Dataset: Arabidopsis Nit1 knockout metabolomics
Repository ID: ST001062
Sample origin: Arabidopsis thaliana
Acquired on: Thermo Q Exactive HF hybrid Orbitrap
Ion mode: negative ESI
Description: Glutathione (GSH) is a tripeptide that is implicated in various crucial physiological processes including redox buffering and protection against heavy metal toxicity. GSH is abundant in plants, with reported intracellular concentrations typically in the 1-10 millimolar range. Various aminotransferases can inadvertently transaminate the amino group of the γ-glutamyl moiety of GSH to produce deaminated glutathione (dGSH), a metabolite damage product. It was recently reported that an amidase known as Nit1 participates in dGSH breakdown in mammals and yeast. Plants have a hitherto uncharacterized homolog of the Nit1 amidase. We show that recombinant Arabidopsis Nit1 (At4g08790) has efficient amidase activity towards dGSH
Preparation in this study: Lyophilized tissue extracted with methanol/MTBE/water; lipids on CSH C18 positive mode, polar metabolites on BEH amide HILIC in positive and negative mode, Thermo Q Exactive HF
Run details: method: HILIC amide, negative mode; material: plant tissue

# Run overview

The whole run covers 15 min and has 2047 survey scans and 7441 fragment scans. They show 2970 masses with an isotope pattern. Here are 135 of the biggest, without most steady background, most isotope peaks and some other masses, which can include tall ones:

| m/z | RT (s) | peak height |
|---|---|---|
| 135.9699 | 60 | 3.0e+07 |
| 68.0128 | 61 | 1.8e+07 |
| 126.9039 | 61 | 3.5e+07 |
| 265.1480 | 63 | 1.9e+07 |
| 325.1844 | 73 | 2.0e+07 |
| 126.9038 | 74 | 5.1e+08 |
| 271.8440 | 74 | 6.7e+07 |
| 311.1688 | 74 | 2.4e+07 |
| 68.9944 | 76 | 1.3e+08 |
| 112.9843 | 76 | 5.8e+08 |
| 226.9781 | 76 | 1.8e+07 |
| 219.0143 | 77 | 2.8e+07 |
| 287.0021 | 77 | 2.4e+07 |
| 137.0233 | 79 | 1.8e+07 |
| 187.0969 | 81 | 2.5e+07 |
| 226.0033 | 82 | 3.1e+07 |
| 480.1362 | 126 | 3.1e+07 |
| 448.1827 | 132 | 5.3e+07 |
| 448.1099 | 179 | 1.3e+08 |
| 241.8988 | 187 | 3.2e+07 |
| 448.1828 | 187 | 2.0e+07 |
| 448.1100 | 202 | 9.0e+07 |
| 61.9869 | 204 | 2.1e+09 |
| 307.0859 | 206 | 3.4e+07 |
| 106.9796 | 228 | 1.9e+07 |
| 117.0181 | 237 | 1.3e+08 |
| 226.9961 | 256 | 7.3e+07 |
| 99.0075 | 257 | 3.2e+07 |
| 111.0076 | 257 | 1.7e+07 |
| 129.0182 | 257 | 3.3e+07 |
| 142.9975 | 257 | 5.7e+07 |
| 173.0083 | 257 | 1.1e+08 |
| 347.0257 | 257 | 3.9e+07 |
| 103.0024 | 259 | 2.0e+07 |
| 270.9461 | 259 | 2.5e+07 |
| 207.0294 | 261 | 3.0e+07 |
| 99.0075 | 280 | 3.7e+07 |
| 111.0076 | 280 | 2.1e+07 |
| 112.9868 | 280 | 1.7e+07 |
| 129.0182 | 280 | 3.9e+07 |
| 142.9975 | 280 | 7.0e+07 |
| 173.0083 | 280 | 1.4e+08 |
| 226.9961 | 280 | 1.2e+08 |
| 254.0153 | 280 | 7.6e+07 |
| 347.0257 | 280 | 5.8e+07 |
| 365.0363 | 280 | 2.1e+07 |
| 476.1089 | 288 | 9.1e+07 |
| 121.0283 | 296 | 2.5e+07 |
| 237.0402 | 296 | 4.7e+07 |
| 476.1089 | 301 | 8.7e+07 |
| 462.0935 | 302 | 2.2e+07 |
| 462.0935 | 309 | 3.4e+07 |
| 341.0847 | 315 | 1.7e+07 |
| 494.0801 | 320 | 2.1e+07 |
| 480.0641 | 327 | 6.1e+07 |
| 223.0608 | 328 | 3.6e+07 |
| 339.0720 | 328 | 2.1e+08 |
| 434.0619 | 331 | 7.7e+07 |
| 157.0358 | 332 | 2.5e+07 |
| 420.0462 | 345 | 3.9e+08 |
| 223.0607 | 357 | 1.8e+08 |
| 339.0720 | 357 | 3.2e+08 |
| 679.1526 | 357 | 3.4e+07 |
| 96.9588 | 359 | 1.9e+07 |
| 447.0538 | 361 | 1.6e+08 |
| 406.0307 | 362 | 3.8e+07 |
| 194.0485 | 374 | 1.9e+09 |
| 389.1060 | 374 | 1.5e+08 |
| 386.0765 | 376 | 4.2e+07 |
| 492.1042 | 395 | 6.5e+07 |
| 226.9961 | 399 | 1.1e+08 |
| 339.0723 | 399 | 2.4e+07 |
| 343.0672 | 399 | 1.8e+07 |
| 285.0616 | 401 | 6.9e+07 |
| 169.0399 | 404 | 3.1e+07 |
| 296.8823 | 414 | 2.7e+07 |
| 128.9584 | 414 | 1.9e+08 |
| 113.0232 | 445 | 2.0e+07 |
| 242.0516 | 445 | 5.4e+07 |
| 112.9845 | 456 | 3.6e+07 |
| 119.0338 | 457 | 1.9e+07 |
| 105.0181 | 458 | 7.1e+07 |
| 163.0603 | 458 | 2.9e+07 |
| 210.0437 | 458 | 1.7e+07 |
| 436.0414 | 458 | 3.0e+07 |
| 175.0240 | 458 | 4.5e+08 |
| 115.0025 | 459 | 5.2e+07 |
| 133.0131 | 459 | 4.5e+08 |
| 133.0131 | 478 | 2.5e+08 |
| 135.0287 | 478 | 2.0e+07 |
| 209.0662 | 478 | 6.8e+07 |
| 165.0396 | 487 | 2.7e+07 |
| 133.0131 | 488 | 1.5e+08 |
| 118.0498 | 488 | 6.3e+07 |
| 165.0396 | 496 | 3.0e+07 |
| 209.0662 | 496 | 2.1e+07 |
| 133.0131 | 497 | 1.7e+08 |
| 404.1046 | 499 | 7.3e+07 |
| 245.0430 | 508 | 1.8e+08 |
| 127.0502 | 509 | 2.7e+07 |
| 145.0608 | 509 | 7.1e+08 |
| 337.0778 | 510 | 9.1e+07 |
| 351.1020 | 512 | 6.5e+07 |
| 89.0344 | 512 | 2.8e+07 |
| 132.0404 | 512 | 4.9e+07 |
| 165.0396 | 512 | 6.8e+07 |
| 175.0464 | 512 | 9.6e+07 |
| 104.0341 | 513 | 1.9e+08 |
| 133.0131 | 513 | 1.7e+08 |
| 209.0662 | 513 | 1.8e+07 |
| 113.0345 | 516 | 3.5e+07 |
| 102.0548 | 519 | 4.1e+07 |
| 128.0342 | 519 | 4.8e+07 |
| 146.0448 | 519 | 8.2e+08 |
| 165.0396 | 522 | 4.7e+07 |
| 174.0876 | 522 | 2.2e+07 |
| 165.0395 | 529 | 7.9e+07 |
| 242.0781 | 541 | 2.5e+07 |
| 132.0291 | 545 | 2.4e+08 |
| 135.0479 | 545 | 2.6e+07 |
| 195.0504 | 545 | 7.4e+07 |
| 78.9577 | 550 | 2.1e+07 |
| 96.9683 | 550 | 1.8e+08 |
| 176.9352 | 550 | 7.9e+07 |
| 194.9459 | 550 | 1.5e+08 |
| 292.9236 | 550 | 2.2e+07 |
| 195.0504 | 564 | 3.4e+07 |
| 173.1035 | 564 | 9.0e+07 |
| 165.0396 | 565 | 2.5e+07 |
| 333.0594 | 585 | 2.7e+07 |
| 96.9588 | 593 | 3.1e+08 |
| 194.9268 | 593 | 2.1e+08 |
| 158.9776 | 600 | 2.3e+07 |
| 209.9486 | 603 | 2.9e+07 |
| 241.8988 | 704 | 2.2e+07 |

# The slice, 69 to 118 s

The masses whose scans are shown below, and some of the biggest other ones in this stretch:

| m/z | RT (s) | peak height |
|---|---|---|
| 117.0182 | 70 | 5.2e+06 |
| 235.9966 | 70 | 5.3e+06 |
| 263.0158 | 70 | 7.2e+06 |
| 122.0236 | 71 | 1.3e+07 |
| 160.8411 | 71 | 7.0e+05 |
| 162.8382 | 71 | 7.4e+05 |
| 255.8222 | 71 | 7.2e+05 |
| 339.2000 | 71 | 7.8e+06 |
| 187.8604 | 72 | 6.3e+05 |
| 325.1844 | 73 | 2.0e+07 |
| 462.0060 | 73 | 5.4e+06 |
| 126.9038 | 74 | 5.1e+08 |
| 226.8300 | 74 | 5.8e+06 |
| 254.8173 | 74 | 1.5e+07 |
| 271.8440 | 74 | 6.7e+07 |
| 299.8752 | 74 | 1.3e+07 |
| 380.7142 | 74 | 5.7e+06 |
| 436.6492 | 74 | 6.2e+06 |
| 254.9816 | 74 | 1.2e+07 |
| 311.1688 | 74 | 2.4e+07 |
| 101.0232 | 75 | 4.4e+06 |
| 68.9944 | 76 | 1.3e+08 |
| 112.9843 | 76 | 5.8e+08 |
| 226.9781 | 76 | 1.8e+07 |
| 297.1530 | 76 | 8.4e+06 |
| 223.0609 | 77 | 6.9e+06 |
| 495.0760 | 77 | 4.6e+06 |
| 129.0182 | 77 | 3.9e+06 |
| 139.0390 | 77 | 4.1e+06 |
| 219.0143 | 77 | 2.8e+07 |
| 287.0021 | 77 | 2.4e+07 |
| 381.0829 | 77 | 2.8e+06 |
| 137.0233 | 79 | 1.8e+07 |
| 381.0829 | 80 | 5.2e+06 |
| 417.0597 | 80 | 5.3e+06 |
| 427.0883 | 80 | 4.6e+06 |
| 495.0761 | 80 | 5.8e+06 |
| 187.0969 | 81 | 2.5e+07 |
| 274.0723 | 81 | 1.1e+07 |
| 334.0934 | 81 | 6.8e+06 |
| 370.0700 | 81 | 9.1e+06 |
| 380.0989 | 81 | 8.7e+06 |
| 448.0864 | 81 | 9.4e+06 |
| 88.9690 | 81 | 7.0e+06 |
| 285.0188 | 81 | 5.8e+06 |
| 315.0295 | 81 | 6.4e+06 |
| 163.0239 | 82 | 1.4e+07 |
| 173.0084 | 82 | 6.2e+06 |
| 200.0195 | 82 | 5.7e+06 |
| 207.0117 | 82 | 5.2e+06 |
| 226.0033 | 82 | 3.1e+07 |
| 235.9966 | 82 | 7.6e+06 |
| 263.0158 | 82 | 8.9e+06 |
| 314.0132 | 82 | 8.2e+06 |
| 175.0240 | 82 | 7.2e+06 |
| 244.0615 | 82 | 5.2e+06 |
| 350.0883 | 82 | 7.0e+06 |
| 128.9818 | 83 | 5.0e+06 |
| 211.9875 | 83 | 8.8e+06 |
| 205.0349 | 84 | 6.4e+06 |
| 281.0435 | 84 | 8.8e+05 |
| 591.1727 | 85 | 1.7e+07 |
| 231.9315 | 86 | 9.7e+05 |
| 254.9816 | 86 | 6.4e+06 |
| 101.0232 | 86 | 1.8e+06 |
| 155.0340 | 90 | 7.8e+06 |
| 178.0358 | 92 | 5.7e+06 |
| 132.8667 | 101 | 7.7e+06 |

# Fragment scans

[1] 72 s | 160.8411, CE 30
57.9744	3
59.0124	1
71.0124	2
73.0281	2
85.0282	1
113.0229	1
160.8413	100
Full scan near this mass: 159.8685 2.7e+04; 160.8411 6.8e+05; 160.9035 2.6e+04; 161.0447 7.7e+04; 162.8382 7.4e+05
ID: Reads as inorganic or metal-containing ion. This scan alone may not settle the call.

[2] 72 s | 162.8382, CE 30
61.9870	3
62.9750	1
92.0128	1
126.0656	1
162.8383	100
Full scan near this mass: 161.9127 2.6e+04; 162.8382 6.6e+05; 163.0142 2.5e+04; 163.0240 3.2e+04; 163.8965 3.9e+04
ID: Reads as inorganic or metal-containing ion.

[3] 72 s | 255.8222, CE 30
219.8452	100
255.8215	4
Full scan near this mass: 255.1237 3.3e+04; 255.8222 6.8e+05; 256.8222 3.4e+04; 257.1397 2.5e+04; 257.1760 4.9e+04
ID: Reads as inorganic or metal-containing ion.

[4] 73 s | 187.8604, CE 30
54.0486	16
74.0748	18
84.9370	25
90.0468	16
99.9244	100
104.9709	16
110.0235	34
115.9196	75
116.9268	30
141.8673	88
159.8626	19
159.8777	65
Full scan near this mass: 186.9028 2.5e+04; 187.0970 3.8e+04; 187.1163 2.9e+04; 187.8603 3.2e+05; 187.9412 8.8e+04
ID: Reads as inorganic or metal-containing ion.

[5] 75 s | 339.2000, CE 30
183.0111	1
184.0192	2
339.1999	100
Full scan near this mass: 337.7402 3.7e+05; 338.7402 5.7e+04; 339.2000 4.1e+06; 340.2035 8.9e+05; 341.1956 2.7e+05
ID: C19H31O3S-; most likely C19H32O3S as [M-H]-. No structure assigned.
Peaks:
m/z 339.1999 C19H31O3S- (precursor)
m/z 183.0111 C8H7O3S-

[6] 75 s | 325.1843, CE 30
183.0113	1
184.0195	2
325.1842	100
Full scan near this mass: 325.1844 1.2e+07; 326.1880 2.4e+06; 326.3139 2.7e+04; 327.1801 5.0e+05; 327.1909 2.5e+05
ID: Tentatively 4-dodecan-2-ylbenzenesulfonic acid, CCCCCCCCCCC(C)c1ccc(S(=O)(=O)O)cc1 or a related isomer (C18H30O3S, [M-H]-). Likely class: Benzene and substituted derivatives. This scan alone may not settle the call.
Peaks:
m/z 325.1842 C18H29O3S- (precursor)
m/z 183.0113 C8H7O3S-
Candidates for C18H30O3S [M-H]-, with the chance of each:
4-dodecan-2-ylbenzenesulfonic acid, CCCCCCCCCCC(C)c1ccc(S(=O)(=O)O)cc1, p=0.34
4-dodecan-3-ylbenzenesulfonic acid, CCCCCCCCCC(CC)c1ccc(S(=O)(=O)O)cc1, p=0.09
other, p=0.57

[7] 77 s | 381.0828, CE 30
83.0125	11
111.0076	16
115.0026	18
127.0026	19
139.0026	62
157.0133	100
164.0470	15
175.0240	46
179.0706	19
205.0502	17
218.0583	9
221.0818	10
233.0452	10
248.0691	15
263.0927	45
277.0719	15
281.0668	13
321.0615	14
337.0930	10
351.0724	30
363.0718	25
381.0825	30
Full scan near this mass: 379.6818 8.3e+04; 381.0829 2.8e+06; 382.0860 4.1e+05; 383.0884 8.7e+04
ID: Ion formula C17H17O10-; adduct and structure open.
Peaks:
m/z 381.0825 C17H17O10- (precursor)
m/z 363.0718 C17H15O9- loss of H2O
m/z 337.0930 C16H17O8- loss of CO2
m/z 321.0615 C15H13O8- loss of C2H4O2
m/z 281.0668 C13H13O7-
m/z 277.0719 C14H13O6-
m/z 233.0452 C12H9O5-
m/z 221.0818 C12H13O4-
m/z 205.0502 C11H9O4-
m/z 179.0706 C10H11O3-
m/z 175.0240 C6H7O6-
m/z 157.0133 C6H5O5-
m/z 127.0026 C5H3O4-
m/z 115.0026 C4H3O4-
m/z 111.0076 C5H3O3-
m/z 83.0125 C4H3O2-

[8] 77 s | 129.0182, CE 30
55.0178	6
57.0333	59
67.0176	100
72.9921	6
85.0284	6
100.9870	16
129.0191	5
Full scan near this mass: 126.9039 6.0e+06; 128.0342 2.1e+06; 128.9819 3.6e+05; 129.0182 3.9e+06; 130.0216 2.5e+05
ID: Ion formula C5H5O4-; adduct and structure open.
Peaks:
m/z 129.0191 C5H5O4- (precursor)
m/z 100.9870 C3HO4- loss of C2H4
m/z 85.0284 C4H5O2- loss of CO2
m/z 72.9921 C2HO3- loss of C3H4O
m/z 67.0176 C4H3O- loss of CH2O3
m/z 57.0333 C3H5O- loss of C2O3
m/z 55.0178 C3H3O- loss of C2H2O3

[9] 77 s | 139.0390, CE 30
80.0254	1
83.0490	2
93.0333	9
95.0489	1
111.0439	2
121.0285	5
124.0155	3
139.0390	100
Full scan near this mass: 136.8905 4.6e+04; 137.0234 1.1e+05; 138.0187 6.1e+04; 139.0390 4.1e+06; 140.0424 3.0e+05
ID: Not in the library, but it fragments like P-Anisic acid (COc1ccc(C(=O)O)cc1) offset by -12.0000 = -C. So [M-H]- of C7H8O3. The link is tentative.
Peaks:
m/z 139.0390 C7H7O3- (precursor)
m/z 121.0285 C7H5O2- loss of H2O
m/z 111.0439 C6H7O2- loss of CO
m/z 95.0489 C6H7O- loss of CO2
m/z 93.0333 C6H5O- loss of CH2O2
m/z 83.0490 C5H7O- loss of C2O2

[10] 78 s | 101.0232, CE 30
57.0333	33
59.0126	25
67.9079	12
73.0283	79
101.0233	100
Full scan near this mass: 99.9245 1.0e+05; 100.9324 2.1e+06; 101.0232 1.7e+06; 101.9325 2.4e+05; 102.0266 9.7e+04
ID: Ion formula C4H5O3-; adduct and structure open.
Peaks:
m/z 101.0233 C4H5O3- (precursor)
m/z 73.0283 C3H5O2- loss of CO
m/z 59.0126 C2H3O2- loss of C2H2O
m/z 57.0333 C3H5O- loss of CO2

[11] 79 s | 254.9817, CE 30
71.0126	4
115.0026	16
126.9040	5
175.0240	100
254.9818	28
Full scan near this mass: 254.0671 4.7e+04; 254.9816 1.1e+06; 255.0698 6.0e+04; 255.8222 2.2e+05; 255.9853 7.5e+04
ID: C6H7O9S-; most likely C6H8O9S as [M-H]-. No structure assigned.
Peaks:
m/z 254.9818 C6H7O9S- (precursor)
m/z 175.0240 C6H7O6- loss of SO3
m/z 115.0026 C4H3O4-
m/z 71.0126 C3H3O2-
Candidates for C6H8O9S [M-H]-, with the chance of each:
ascorbic acid 2-sulfate, O=C1OC(C(O)CO)C(O)=C1OS(=O)(=O)O, p=0.26
Ascorbic acid 3-sulfate, O=C1OC(C(O)CO)C(OS(=O)(=O)O)=C1O, p=0.08
other, p=0.66

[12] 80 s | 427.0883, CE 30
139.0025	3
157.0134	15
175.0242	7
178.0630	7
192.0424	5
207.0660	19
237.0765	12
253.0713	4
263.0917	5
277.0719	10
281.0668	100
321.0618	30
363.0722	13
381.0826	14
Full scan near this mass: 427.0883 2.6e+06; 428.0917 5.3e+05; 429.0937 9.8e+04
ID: Ion formula C18H19O12-; adduct and structure open. This ion alone may not settle the call.
Peaks:
m/z 381.0826 C17H17O10- loss of CH2O2
m/z 363.0722 C17H15O9- loss of CH2O2 + H2O
m/z 281.0668 C13H13O7-
m/z 263.0917 C14H15O5-
m/z 253.0713 C12H13O6-
m/z 237.0765 C12H13O5-
m/z 207.0660 C11H11O4-
m/z 175.0242 C6H7O6-
m/z 157.0134 C6H5O5-

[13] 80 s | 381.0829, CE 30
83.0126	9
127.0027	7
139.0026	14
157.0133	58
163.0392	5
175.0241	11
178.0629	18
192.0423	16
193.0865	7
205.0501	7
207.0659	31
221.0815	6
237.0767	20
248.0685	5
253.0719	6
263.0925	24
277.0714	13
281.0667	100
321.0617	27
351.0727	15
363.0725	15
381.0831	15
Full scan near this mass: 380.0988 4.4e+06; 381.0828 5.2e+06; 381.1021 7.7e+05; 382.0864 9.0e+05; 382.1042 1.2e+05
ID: Elutes with scan 12, and the two masses fit one molecule, C17H18O10, as [M+HCOO]- there and [M-H]- here. So this ion is probably C17H17O10-.
Peaks:
m/z 381.0831 C17H17O10- (precursor)
m/z 321.0617 C15H13O8- loss of C2H4O2
m/z 281.0667 C13H13O7-
m/z 277.0714 C14H13O6-
m/z 263.0925 C14H15O5-
m/z 253.0719 C12H13O6-
m/z 237.0767 C12H13O5-
m/z 221.0815 C12H13O4-
m/z 207.0659 C11H11O4-
m/z 205.0501 C11H9O4-
m/z 193.0865 C11H13O3-
m/z 175.0241 C6H7O6-
m/z 163.0392 C9H7O3-
m/z 157.0133 C6H5O5-
m/z 127.0027 C5H3O4-
m/z 83.0126 C4H3O2-

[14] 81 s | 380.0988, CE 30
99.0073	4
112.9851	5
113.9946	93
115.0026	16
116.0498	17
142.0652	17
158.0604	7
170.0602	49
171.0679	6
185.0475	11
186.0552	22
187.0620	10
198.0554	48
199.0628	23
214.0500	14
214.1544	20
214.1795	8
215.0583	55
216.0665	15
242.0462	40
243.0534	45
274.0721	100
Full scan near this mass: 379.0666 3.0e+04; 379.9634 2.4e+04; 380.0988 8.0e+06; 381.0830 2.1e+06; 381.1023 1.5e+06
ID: Ion formula C17H18NO9-; adduct and structure open. This ion alone may not settle the call.
Peaks:
m/z 274.0721 C14H12NO5-
m/z 216.0665 C12H10NO3-
m/z 214.0500 C12H8NO3-
m/z 198.0554 C12H8NO2-
m/z 186.0552 C11H8NO2-
m/z 170.0602 C11H8NO-
m/z 158.0604 C10H8NO-
m/z 142.0652 C10H8N-
m/z 116.0498 C8H6N-
m/z 115.0026 C4H3O4-
m/z 99.0073 C4H3O3-

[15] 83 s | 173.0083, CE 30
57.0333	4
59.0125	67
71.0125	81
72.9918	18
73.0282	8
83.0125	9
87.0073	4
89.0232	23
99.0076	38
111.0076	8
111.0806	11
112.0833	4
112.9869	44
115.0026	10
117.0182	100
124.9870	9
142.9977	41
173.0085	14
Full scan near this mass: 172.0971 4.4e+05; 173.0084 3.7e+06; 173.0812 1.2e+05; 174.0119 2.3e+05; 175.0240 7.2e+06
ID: Ion formula C6H5O6-; adduct and structure open.
Peaks:
m/z 173.0085 C6H5O6- (precursor)
m/z 142.9977 C5H3O5- loss of CH2O
m/z 117.0182 C4H5O4- loss of C2O2
m/z 115.0026 C4H3O4- loss of C2H2O2
m/z 112.9869 C4HO4- loss of C2H4O2
m/z 111.0076 C5H3O3- loss of CH2O3
m/z 99.0076 C4H3O3- loss of C2H2O3
m/z 89.0232 C3H5O3- loss of C3O3
m/z 83.0125 C4H3O2- loss of C2H2O4
m/z 73.0282 C3H5O2- loss of C3O4
m/z 72.9918 C2HO3-
m/z 71.0125 C3H3O2-
m/z 59.0125 C2H3O2-
m/z 57.0333 C3H5O-

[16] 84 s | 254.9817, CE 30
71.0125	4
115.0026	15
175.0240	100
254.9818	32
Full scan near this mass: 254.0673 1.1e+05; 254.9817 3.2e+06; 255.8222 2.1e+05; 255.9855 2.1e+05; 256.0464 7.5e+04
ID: C6H7O9S-; most likely C6H8O9S as [M-H]-. No structure assigned.
Peaks:
m/z 254.9818 C6H7O9S- (precursor)
m/z 175.0240 C6H7O6- loss of SO3
m/z 115.0026 C4H3O4-
m/z 71.0125 C3H3O2-
Candidates for C6H8O9S [M-H]-, with the chance of each:
ascorbic acid 2-sulfate, O=C1OC(C(O)CO)C(O)=C1OS(=O)(=O)O, p=0.26
Ascorbic acid 3-sulfate, O=C1OC(C(O)CO)C(OS(=O)(=O)O)=C1O, p=0.08
other, p=0.66

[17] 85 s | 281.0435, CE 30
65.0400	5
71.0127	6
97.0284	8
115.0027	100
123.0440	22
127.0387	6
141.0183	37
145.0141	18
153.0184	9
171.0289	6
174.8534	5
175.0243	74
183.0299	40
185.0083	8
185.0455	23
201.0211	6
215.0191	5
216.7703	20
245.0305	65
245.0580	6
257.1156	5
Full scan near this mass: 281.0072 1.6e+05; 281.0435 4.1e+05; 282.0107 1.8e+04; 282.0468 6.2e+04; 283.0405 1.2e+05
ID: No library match. Formula: undetermined. By mass alone: 115.0027 C4H3O4-, 71.0127 C3H3O2-.

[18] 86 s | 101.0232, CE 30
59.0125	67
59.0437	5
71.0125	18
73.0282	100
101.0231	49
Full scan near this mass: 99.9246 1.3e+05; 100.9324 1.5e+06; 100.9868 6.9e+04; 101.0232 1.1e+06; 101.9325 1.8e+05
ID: Ion formula C4H5O3-; adduct and structure open.
Peaks:
m/z 101.0231 C4H5O3- (precursor)
m/z 73.0282 C3H5O2- loss of CO
m/z 71.0125 C3H3O2- loss of CH2O
m/z 59.0125 C2H3O2- loss of C2H2O

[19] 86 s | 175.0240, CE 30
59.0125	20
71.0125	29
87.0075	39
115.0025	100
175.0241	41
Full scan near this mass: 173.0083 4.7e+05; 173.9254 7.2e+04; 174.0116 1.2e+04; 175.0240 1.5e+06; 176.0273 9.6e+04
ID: [M-H]-, C6H8O6, O=C1OC(C(O)CO)C(O)=C1O, Ascorbic acid [level 2] Could also be OCC(O)c1oc(O)c(O)c1O.
Peaks:
m/z 175.0241 C6H7O6- (precursor)
m/z 115.0025 C4H3O4- loss of C2H4O2
m/z 87.0075 C3H3O3- loss of C3H4O3
m/z 71.0125 C3H3O2-
m/z 59.0125 C2H3O2-

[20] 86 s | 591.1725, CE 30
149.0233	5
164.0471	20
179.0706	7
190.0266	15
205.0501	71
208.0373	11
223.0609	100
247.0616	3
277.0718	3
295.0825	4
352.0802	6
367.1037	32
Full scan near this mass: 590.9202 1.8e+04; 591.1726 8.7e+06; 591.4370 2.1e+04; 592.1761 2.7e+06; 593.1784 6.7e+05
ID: Ion formula C28H31O14-; adduct and structure open.
Peaks:
m/z 295.0825 C14H15O7-
m/z 223.0609 C11H11O5-
m/z 205.0501 C11H9O4-
m/z 179.0706 C10H11O3-
m/z 149.0233 C8H5O3-

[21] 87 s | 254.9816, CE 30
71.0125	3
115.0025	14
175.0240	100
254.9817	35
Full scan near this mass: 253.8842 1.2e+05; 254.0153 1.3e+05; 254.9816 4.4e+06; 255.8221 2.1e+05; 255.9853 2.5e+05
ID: C6H7O9S-; most likely C6H8O9S as [M-H]-. No structure assigned.
Peaks:
m/z 254.9817 C6H7O9S- (precursor)
m/z 175.0240 C6H7O6- loss of SO3
m/z 115.0025 C4H3O4-
Candidates for C6H8O9S [M-H]-, with the chance of each:
ascorbic acid 2-sulfate, O=C1OC(C(O)CO)C(O)=C1OS(=O)(=O)O, p=0.26
Ascorbic acid 3-sulfate, O=C1OC(C(O)CO)C(OS(=O)(=O)O)=C1O, p=0.08
other, p=0.66

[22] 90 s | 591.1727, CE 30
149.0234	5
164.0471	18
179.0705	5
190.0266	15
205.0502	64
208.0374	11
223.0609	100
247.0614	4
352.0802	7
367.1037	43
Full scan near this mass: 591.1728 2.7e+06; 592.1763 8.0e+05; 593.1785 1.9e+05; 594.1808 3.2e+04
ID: Ion formula C28H31O14-; adduct and structure open. Likely class: Cinnamic acids and derivatives.
Peaks:
m/z 223.0609 C11H11O5-
m/z 205.0502 C11H9O4-
m/z 179.0705 C10H11O3-
m/z 149.0234 C8H5O3-

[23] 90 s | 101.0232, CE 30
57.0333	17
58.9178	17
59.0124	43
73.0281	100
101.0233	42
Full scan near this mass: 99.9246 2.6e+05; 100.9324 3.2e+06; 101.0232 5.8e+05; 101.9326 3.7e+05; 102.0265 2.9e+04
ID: Ion formula C4H5O3-; adduct and structure open.
Peaks:
m/z 101.0233 C4H5O3- (precursor)
m/z 73.0281 C3H5O2- loss of CO
m/z 59.0124 C2H3O2- loss of C2H2O
m/z 57.0333 C3H5O- loss of CO2

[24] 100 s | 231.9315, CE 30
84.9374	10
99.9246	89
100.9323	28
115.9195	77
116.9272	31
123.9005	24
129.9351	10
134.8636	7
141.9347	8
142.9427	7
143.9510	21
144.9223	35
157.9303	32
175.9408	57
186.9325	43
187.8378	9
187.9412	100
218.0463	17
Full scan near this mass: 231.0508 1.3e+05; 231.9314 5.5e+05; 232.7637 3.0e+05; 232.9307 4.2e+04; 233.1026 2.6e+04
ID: Reads as inorganic or metal-containing ion.

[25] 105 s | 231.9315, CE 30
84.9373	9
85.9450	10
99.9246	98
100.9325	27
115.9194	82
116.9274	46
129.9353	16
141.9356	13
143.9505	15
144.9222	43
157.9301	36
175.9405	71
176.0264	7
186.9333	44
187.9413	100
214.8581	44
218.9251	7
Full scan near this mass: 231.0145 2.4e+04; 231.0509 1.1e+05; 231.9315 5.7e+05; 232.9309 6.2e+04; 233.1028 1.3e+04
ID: Reads as inorganic or metal-containing ion.

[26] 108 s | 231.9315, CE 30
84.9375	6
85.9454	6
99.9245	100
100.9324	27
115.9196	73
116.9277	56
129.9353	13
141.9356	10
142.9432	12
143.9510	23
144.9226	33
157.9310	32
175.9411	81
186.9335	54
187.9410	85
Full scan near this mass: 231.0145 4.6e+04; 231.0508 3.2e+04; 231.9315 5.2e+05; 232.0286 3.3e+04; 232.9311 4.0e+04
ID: Reads as inorganic or metal-containing ion.

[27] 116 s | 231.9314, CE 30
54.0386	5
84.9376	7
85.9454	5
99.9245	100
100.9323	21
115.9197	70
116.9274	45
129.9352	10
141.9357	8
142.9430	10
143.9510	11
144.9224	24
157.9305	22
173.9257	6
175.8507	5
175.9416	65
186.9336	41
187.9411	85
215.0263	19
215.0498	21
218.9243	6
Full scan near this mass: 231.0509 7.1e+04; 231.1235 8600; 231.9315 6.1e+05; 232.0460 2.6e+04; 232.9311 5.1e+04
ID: Reads as inorganic or metal-containing ion.

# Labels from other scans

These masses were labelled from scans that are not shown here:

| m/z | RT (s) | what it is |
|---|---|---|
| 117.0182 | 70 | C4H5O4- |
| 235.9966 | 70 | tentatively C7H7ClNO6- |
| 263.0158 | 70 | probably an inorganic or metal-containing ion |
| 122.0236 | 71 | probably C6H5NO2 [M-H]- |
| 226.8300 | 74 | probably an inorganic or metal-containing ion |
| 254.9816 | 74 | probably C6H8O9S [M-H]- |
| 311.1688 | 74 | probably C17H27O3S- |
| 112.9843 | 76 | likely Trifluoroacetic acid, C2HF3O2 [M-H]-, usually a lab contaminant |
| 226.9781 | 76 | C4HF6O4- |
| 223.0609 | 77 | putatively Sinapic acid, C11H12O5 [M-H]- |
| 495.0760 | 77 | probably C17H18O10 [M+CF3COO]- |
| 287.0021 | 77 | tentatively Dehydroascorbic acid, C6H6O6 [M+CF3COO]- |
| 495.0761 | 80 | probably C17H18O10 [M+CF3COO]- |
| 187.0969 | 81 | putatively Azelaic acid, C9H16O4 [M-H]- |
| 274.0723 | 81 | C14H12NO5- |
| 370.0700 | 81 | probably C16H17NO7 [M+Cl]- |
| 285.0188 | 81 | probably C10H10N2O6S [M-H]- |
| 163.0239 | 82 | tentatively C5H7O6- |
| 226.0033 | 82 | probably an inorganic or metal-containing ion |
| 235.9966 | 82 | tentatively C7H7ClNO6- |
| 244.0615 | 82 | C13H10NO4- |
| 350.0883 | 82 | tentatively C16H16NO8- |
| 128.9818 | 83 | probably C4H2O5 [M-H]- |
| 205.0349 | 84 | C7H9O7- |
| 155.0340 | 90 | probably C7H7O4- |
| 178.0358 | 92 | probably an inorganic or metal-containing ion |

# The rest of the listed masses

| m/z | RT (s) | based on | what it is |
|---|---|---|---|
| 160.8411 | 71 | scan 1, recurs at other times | probably an inorganic or metal-containing ion (perhaps background, or a peak's tail) |
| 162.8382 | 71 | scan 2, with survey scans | probably an isotope peak of 160.8411 |
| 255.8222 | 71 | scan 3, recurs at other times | probably an inorganic or metal-containing ion (perhaps background, or a peak's tail) |
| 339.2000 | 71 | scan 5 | probably C19H32O3S [M-H]- |
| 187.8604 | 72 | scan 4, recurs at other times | probably an inorganic or metal-containing ion (perhaps background, or a peak's tail) |
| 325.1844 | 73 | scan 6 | tentatively 4-dodecan-2-ylbenzenesulfonic acid or an isomer, C18H30O3S [M-H]-, usually a lab contaminant |
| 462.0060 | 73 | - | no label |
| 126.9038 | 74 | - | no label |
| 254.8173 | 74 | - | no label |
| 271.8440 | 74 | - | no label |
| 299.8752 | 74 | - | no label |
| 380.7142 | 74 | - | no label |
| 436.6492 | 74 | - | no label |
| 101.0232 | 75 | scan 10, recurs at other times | C4H5O3- (perhaps background, or a peak's tail) |
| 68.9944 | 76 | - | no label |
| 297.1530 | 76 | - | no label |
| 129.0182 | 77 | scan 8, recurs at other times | C5H5O4- (perhaps background, or a peak's tail) |
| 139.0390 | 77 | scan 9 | probably C7H8O3 [M-H]- |
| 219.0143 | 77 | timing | probably [M+HCOO]- of the molecule that gives 287.0021 (tentatively Dehydroascorbic acid) |
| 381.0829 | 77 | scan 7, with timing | probably [M-H]- of the molecule that gives 495.0760 (C17H18O10) |
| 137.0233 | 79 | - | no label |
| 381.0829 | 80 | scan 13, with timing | probably [M-H]- of the molecule that gives 495.0761 (C17H18O10) |
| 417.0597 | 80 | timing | probably [M+Cl]- of the molecule that gives 495.0761 (C17H18O10) |
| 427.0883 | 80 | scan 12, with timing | probably [M+HCOO]- of the molecule that gives 495.0761 (C17H18O10) |
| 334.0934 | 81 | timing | probably [M-H]- of the molecule that gives 370.0700 (C16H17NO7) |
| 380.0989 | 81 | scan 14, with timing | probably [M+HCOO]- of the molecule that gives 370.0700 (C16H17NO7) |
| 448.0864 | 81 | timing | probably [M+CF3COO]- of the molecule that gives 370.0700 (C16H17NO7) |
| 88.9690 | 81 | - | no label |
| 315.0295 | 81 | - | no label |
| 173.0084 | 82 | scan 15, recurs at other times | C6H5O6- (perhaps background, or a peak's tail) |
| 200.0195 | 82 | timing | probably [M-H]- of the molecule that gives 235.9966 (tentatively C7H7NO6) |
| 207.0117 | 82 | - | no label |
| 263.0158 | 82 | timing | probably [M+NO3]- of the molecule that gives 235.9966 (tentatively C7H7NO6) |
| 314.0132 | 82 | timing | probably [M+CF3COO]- of the molecule that gives 235.9966 (tentatively C7H7NO6) |
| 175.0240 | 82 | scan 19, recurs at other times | putatively Ascorbic acid or an isomer, C6H8O6 [M-H]- (perhaps background, or a peak's tail) |
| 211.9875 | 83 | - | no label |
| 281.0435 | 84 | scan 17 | no label |
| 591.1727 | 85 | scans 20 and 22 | C28H31O14- |
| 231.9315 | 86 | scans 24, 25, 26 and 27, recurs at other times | probably an inorganic or metal-containing ion (perhaps background, or a peak's tail) |
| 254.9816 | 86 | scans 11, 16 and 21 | probably C6H8O9S [M-H]- |
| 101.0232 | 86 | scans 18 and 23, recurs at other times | C4H5O3- (perhaps background, or a peak's tail) |
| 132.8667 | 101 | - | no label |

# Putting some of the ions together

- At 77 s, 2 masses probably come from one molecule, C17H18O10: 495.0760 [M+CF3COO]- and 381.0829 [M-H]-.
- At 77 s, 2 masses probably come from one molecule, tentatively Dehydroascorbic acid (C6H6O6): 287.0021 [M+CF3COO]- and 219.0143 [M+HCOO]-.
- At 80 s, 4 masses probably come from one molecule, C17H18O10: 495.0761 [M+CF3COO]-, 381.0829 [M-H]-, 427.0883 [M+HCOO]- and 417.0597 [M+Cl]-.
- At 81 s, 4 masses probably come from one molecule, C16H17NO7: 370.0700 [M+Cl]-, 334.0934 [M-H]-, 380.0989 [M+HCOO]- and 448.0864 [M+CF3COO]-.
- At 82 s, 4 masses probably come from one molecule, C7H7NO6: 235.9966 [M+Cl]-, 200.0195 [M-H]-, 263.0158 [M+NO3]- and 314.0132 [M+CF3COO]-.